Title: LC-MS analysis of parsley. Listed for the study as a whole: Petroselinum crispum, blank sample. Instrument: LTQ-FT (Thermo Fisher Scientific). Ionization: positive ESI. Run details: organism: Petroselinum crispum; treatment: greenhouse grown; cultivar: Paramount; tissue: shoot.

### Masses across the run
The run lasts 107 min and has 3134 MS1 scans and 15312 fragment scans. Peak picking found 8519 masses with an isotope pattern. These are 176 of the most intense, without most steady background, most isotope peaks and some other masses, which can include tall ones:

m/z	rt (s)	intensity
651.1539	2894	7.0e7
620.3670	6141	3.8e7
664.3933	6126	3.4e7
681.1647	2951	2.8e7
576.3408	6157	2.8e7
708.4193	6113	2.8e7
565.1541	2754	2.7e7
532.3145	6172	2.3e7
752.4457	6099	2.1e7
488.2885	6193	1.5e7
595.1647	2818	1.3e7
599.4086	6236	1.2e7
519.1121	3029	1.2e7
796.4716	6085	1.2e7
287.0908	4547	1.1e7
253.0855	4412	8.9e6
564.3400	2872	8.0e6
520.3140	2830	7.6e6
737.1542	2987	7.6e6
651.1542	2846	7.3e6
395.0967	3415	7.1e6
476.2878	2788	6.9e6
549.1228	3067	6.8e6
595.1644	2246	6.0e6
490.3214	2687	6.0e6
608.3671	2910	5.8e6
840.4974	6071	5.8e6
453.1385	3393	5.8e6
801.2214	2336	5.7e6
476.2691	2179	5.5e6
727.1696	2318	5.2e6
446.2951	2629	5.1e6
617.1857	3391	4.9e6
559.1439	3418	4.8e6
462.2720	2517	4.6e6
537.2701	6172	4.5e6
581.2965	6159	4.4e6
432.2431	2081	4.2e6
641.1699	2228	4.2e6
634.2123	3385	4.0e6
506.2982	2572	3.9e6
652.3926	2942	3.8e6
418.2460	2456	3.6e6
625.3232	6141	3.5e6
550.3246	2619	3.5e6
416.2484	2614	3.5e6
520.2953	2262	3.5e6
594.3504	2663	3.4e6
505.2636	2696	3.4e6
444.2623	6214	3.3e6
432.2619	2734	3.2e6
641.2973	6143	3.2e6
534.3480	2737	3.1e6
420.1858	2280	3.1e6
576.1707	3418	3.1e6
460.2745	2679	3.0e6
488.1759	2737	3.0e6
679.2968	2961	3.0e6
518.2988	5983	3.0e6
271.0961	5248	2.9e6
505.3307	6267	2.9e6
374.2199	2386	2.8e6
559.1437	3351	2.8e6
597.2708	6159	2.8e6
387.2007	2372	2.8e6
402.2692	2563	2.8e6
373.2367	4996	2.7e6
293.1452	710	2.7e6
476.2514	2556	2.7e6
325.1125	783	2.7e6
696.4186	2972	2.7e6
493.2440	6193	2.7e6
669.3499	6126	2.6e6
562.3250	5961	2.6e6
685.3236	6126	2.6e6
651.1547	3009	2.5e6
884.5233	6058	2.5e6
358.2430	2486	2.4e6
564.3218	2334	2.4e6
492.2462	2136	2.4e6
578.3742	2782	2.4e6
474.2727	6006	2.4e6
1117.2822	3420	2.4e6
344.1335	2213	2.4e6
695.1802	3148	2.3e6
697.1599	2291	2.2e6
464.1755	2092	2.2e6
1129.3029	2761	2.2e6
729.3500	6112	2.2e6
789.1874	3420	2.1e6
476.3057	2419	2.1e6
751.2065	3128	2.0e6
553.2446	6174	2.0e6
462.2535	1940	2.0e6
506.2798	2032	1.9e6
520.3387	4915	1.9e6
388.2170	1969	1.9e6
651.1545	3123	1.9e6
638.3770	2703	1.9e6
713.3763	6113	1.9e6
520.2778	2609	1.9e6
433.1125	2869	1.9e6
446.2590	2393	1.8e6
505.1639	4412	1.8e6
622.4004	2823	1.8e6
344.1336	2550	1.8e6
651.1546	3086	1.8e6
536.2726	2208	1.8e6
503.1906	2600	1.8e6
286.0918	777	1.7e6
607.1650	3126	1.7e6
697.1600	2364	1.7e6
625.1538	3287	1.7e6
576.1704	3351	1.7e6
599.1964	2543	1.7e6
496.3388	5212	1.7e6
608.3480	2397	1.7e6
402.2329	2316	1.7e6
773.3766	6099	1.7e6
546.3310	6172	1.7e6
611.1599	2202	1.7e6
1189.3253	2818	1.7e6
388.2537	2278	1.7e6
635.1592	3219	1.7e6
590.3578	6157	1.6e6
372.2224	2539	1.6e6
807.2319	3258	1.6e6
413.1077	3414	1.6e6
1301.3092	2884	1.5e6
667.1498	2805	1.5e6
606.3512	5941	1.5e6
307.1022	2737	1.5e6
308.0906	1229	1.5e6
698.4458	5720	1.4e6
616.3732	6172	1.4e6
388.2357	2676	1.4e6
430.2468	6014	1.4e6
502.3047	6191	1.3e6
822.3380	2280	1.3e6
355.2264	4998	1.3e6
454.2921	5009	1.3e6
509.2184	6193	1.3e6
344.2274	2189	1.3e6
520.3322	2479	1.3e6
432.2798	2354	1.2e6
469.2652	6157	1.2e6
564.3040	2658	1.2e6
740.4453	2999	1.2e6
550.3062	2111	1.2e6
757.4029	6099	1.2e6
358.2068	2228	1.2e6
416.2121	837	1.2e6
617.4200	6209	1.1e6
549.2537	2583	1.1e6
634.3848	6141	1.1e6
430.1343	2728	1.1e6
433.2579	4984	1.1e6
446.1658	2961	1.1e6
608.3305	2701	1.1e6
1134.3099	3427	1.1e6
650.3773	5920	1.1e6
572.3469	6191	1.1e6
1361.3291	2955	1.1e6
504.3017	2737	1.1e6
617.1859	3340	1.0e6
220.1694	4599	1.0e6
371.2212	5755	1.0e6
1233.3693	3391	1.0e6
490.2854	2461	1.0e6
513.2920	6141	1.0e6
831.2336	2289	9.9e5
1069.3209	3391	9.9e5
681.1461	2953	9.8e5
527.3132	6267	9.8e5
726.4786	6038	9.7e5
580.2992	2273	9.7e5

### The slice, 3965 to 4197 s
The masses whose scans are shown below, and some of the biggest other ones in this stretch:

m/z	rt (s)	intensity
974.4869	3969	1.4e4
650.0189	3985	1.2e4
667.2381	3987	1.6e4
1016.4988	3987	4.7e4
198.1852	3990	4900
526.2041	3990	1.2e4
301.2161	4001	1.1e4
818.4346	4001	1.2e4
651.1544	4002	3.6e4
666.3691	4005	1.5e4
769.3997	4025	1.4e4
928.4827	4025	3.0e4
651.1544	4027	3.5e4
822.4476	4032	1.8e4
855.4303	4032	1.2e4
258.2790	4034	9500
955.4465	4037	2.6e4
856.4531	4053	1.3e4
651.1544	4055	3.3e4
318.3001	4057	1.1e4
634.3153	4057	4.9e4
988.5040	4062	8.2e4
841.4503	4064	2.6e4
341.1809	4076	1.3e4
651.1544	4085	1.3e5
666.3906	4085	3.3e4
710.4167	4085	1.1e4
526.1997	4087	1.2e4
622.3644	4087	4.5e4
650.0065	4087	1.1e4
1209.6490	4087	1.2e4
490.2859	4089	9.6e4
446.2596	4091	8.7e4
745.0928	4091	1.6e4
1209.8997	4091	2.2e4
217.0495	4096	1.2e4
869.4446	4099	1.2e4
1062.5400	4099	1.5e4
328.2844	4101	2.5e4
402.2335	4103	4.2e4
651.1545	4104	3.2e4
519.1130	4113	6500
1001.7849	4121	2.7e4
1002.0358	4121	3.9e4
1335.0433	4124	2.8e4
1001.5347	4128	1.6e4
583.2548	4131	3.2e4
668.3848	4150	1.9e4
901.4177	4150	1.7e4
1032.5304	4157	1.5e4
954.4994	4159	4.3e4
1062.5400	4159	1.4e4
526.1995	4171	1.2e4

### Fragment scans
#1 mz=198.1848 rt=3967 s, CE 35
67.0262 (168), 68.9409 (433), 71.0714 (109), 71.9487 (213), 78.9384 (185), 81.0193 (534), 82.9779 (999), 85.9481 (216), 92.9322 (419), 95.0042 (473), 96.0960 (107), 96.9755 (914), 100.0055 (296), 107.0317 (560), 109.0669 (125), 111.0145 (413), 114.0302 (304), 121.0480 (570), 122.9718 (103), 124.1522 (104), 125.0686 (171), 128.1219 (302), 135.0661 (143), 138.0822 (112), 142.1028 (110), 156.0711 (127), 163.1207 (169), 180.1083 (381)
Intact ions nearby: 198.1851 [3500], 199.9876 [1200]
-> Tentative composition C12H24NO+. Much of the strong signal is not assigned to this ion.

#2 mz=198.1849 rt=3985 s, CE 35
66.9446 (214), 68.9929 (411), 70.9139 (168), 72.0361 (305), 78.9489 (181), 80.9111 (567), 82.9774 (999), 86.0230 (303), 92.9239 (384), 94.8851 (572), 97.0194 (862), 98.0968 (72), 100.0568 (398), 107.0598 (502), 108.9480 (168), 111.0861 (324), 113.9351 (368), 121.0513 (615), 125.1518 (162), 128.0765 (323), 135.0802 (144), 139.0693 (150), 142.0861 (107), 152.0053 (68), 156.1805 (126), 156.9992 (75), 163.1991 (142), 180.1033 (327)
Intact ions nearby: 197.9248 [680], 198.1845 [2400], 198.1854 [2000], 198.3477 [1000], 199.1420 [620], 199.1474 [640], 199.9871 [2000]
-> No formula scored well. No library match. The spectrum may be mixed.

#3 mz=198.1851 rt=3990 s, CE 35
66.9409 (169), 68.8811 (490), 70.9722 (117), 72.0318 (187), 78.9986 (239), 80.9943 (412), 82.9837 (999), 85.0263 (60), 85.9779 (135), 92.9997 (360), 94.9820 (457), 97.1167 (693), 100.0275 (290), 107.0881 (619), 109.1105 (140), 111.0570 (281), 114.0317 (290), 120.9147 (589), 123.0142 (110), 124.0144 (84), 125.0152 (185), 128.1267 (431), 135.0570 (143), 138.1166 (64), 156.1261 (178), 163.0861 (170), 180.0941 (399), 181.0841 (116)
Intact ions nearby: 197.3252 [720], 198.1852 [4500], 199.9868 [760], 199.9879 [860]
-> Tentative composition C12H24NO+. Much of the strong signal is not assigned to this ion.

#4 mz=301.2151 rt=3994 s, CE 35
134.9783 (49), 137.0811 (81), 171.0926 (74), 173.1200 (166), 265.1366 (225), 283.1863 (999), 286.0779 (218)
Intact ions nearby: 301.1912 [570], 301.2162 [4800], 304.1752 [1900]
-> Tentative composition C20H29O2+. A better scan would help confirm this. Much of the strong signal is not assigned to this ion.

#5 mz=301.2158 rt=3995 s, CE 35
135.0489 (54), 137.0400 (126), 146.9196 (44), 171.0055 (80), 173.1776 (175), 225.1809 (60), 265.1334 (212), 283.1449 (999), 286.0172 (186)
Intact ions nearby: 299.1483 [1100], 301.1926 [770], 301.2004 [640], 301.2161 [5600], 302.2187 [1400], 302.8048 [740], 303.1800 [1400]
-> Tentative composition C20H29O2+. A better scan would help confirm this. Much of the strong signal is not assigned to this ion.

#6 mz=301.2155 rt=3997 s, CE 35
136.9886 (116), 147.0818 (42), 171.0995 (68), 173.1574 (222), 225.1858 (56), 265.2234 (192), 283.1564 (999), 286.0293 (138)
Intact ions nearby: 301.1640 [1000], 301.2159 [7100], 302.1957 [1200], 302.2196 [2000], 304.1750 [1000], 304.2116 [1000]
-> Tentative composition C20H29O2+. A better scan would help confirm this. Much of the strong signal is not assigned to this ion.

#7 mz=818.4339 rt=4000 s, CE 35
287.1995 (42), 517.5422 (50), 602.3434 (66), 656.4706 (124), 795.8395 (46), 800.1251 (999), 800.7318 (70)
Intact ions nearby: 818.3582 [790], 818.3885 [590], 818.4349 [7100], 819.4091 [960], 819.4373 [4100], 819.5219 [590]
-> Tentative composition C45H56N9O6+. Much of the strong signal is not assigned to this ion.

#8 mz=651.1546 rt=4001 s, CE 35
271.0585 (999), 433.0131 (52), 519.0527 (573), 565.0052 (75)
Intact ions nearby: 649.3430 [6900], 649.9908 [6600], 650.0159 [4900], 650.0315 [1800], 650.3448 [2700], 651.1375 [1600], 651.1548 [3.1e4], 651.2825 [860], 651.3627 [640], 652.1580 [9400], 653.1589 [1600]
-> Formula candidates: C23H32N4O16P+ 0.11. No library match.

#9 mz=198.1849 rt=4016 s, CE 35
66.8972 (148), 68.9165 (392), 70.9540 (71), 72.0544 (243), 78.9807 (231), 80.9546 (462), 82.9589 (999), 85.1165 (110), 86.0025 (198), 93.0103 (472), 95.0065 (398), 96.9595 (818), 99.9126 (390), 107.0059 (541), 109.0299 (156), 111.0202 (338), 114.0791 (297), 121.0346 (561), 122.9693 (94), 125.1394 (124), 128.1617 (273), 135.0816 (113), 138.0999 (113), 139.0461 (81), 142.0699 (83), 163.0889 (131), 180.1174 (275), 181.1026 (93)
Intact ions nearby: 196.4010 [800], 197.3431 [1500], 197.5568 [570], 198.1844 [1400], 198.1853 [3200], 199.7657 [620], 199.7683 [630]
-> Tentative composition C12H24NO+. Much of the strong signal is not assigned to this ion.

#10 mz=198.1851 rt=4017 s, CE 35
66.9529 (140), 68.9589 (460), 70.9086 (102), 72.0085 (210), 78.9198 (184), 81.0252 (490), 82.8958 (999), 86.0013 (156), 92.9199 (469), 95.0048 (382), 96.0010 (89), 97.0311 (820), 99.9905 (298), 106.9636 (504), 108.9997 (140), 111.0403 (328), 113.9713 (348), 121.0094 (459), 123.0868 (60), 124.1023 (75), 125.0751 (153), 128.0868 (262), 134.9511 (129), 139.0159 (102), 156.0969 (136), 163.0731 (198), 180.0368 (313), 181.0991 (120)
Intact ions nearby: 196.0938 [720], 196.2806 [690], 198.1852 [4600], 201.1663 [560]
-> Tentative composition C12H24NO+. Much of the strong signal is not assigned to this ion.

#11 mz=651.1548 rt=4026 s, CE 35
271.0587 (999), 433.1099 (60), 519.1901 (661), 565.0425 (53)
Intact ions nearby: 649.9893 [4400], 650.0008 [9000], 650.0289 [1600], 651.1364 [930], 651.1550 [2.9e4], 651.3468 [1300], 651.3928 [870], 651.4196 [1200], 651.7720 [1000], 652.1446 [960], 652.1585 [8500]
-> Formula candidates: C22H36O20P+ 0.11. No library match.

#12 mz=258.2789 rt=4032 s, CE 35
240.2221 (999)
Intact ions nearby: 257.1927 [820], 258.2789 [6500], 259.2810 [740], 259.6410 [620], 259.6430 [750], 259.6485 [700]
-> Tentative composition C16H36NO+. Much of the strong signal is not assigned to this ion.

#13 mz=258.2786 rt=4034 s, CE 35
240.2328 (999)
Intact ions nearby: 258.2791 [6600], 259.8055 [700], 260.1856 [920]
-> Tentative composition C16H36NO+. Much of the strong signal is not assigned to this ion.

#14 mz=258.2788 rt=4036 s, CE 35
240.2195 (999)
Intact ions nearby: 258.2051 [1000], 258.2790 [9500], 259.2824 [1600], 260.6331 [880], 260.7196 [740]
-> Tentative composition C16H36NO+. Much of the strong signal is not assigned to this ion.

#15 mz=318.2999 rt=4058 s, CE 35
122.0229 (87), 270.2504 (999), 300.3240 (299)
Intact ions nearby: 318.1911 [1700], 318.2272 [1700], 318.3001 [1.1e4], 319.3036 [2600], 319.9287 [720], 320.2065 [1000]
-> Tentative composition C18H40NO3+. Much of the strong signal is not assigned to this ion.

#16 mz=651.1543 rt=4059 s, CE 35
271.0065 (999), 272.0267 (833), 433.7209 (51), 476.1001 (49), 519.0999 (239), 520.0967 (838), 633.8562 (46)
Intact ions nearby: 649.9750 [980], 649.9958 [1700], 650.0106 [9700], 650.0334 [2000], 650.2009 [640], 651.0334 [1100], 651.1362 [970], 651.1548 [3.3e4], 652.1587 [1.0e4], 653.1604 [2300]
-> Formula candidates: C23H32N4O16P+ 0.08. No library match.

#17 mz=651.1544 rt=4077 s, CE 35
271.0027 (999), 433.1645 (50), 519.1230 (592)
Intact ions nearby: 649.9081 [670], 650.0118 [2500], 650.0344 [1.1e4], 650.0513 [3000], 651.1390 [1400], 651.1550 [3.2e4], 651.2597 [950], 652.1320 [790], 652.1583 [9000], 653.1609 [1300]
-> Formula candidates: C23H32N4O16P+ 0.32. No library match.

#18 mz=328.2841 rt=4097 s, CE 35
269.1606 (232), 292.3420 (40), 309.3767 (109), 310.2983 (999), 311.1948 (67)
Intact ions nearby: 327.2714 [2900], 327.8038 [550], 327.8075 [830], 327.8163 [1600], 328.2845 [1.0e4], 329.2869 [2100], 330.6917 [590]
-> Tentative composition C19H38NO3+. A better scan would help confirm this. Much of the strong signal is not assigned to this ion.

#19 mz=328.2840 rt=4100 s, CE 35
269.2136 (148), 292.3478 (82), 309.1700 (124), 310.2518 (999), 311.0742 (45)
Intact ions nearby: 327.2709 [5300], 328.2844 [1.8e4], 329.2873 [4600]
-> Tentative composition C19H38NO3+.

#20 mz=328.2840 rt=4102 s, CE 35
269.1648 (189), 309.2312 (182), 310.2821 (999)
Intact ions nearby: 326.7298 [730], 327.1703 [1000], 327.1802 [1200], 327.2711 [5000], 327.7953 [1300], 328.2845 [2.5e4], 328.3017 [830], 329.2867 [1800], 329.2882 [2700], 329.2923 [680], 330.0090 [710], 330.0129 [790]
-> Tentative composition C19H38NO3+. A better scan would help confirm this. Much of the strong signal is not assigned to this ion.

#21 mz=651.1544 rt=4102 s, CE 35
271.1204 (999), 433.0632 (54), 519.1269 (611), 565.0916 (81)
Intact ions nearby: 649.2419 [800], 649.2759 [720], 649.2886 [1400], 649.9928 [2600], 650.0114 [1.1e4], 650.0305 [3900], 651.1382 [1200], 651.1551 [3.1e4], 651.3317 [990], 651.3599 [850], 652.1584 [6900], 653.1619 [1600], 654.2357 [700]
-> Formula candidates: C23H32N4O16P+ 0.18. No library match.

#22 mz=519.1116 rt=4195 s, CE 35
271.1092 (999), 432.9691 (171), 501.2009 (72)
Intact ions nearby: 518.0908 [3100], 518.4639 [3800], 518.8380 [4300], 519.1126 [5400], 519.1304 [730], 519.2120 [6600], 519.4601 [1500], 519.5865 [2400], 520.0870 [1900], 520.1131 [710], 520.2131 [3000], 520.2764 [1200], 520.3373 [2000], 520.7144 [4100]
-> Formula candidates: C17H28O16P+ 0.25. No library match. The spectrum may be mixed.

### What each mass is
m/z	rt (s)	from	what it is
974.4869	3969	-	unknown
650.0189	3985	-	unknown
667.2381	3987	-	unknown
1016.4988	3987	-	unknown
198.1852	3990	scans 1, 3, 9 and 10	tentatively C12H24NO+ (the spectrum may be mixed)
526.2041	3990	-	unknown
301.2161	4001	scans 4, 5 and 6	tentatively C20H29O2+ (the spectrum may be mixed)
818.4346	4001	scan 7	tentatively C45H56N9O6+ (the spectrum may be mixed)
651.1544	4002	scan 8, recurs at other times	unknown (perhaps background, or a peak's tail)
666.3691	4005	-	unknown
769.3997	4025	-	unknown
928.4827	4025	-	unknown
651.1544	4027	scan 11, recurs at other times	unknown (perhaps background, or a peak's tail)
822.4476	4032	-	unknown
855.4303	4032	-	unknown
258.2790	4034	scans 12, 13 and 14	tentatively C16H36NO+ (the spectrum may be mixed)
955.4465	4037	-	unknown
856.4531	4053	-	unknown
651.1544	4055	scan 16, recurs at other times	unknown (perhaps background, or a peak's tail)
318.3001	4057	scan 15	tentatively C18H40NO3+ (the spectrum may be mixed)
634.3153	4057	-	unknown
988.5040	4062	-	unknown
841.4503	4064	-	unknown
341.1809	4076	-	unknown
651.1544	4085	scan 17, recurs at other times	unknown (perhaps background, or a peak's tail)
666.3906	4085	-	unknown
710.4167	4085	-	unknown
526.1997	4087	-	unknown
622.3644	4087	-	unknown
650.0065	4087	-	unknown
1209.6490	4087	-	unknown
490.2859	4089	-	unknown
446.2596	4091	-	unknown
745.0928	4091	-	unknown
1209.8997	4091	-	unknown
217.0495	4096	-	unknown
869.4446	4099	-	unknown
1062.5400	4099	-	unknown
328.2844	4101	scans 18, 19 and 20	tentatively C19H38NO3+ (the spectrum may be mixed)
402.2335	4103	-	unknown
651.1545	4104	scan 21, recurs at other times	unknown (perhaps background, or a peak's tail)
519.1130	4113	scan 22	unknown
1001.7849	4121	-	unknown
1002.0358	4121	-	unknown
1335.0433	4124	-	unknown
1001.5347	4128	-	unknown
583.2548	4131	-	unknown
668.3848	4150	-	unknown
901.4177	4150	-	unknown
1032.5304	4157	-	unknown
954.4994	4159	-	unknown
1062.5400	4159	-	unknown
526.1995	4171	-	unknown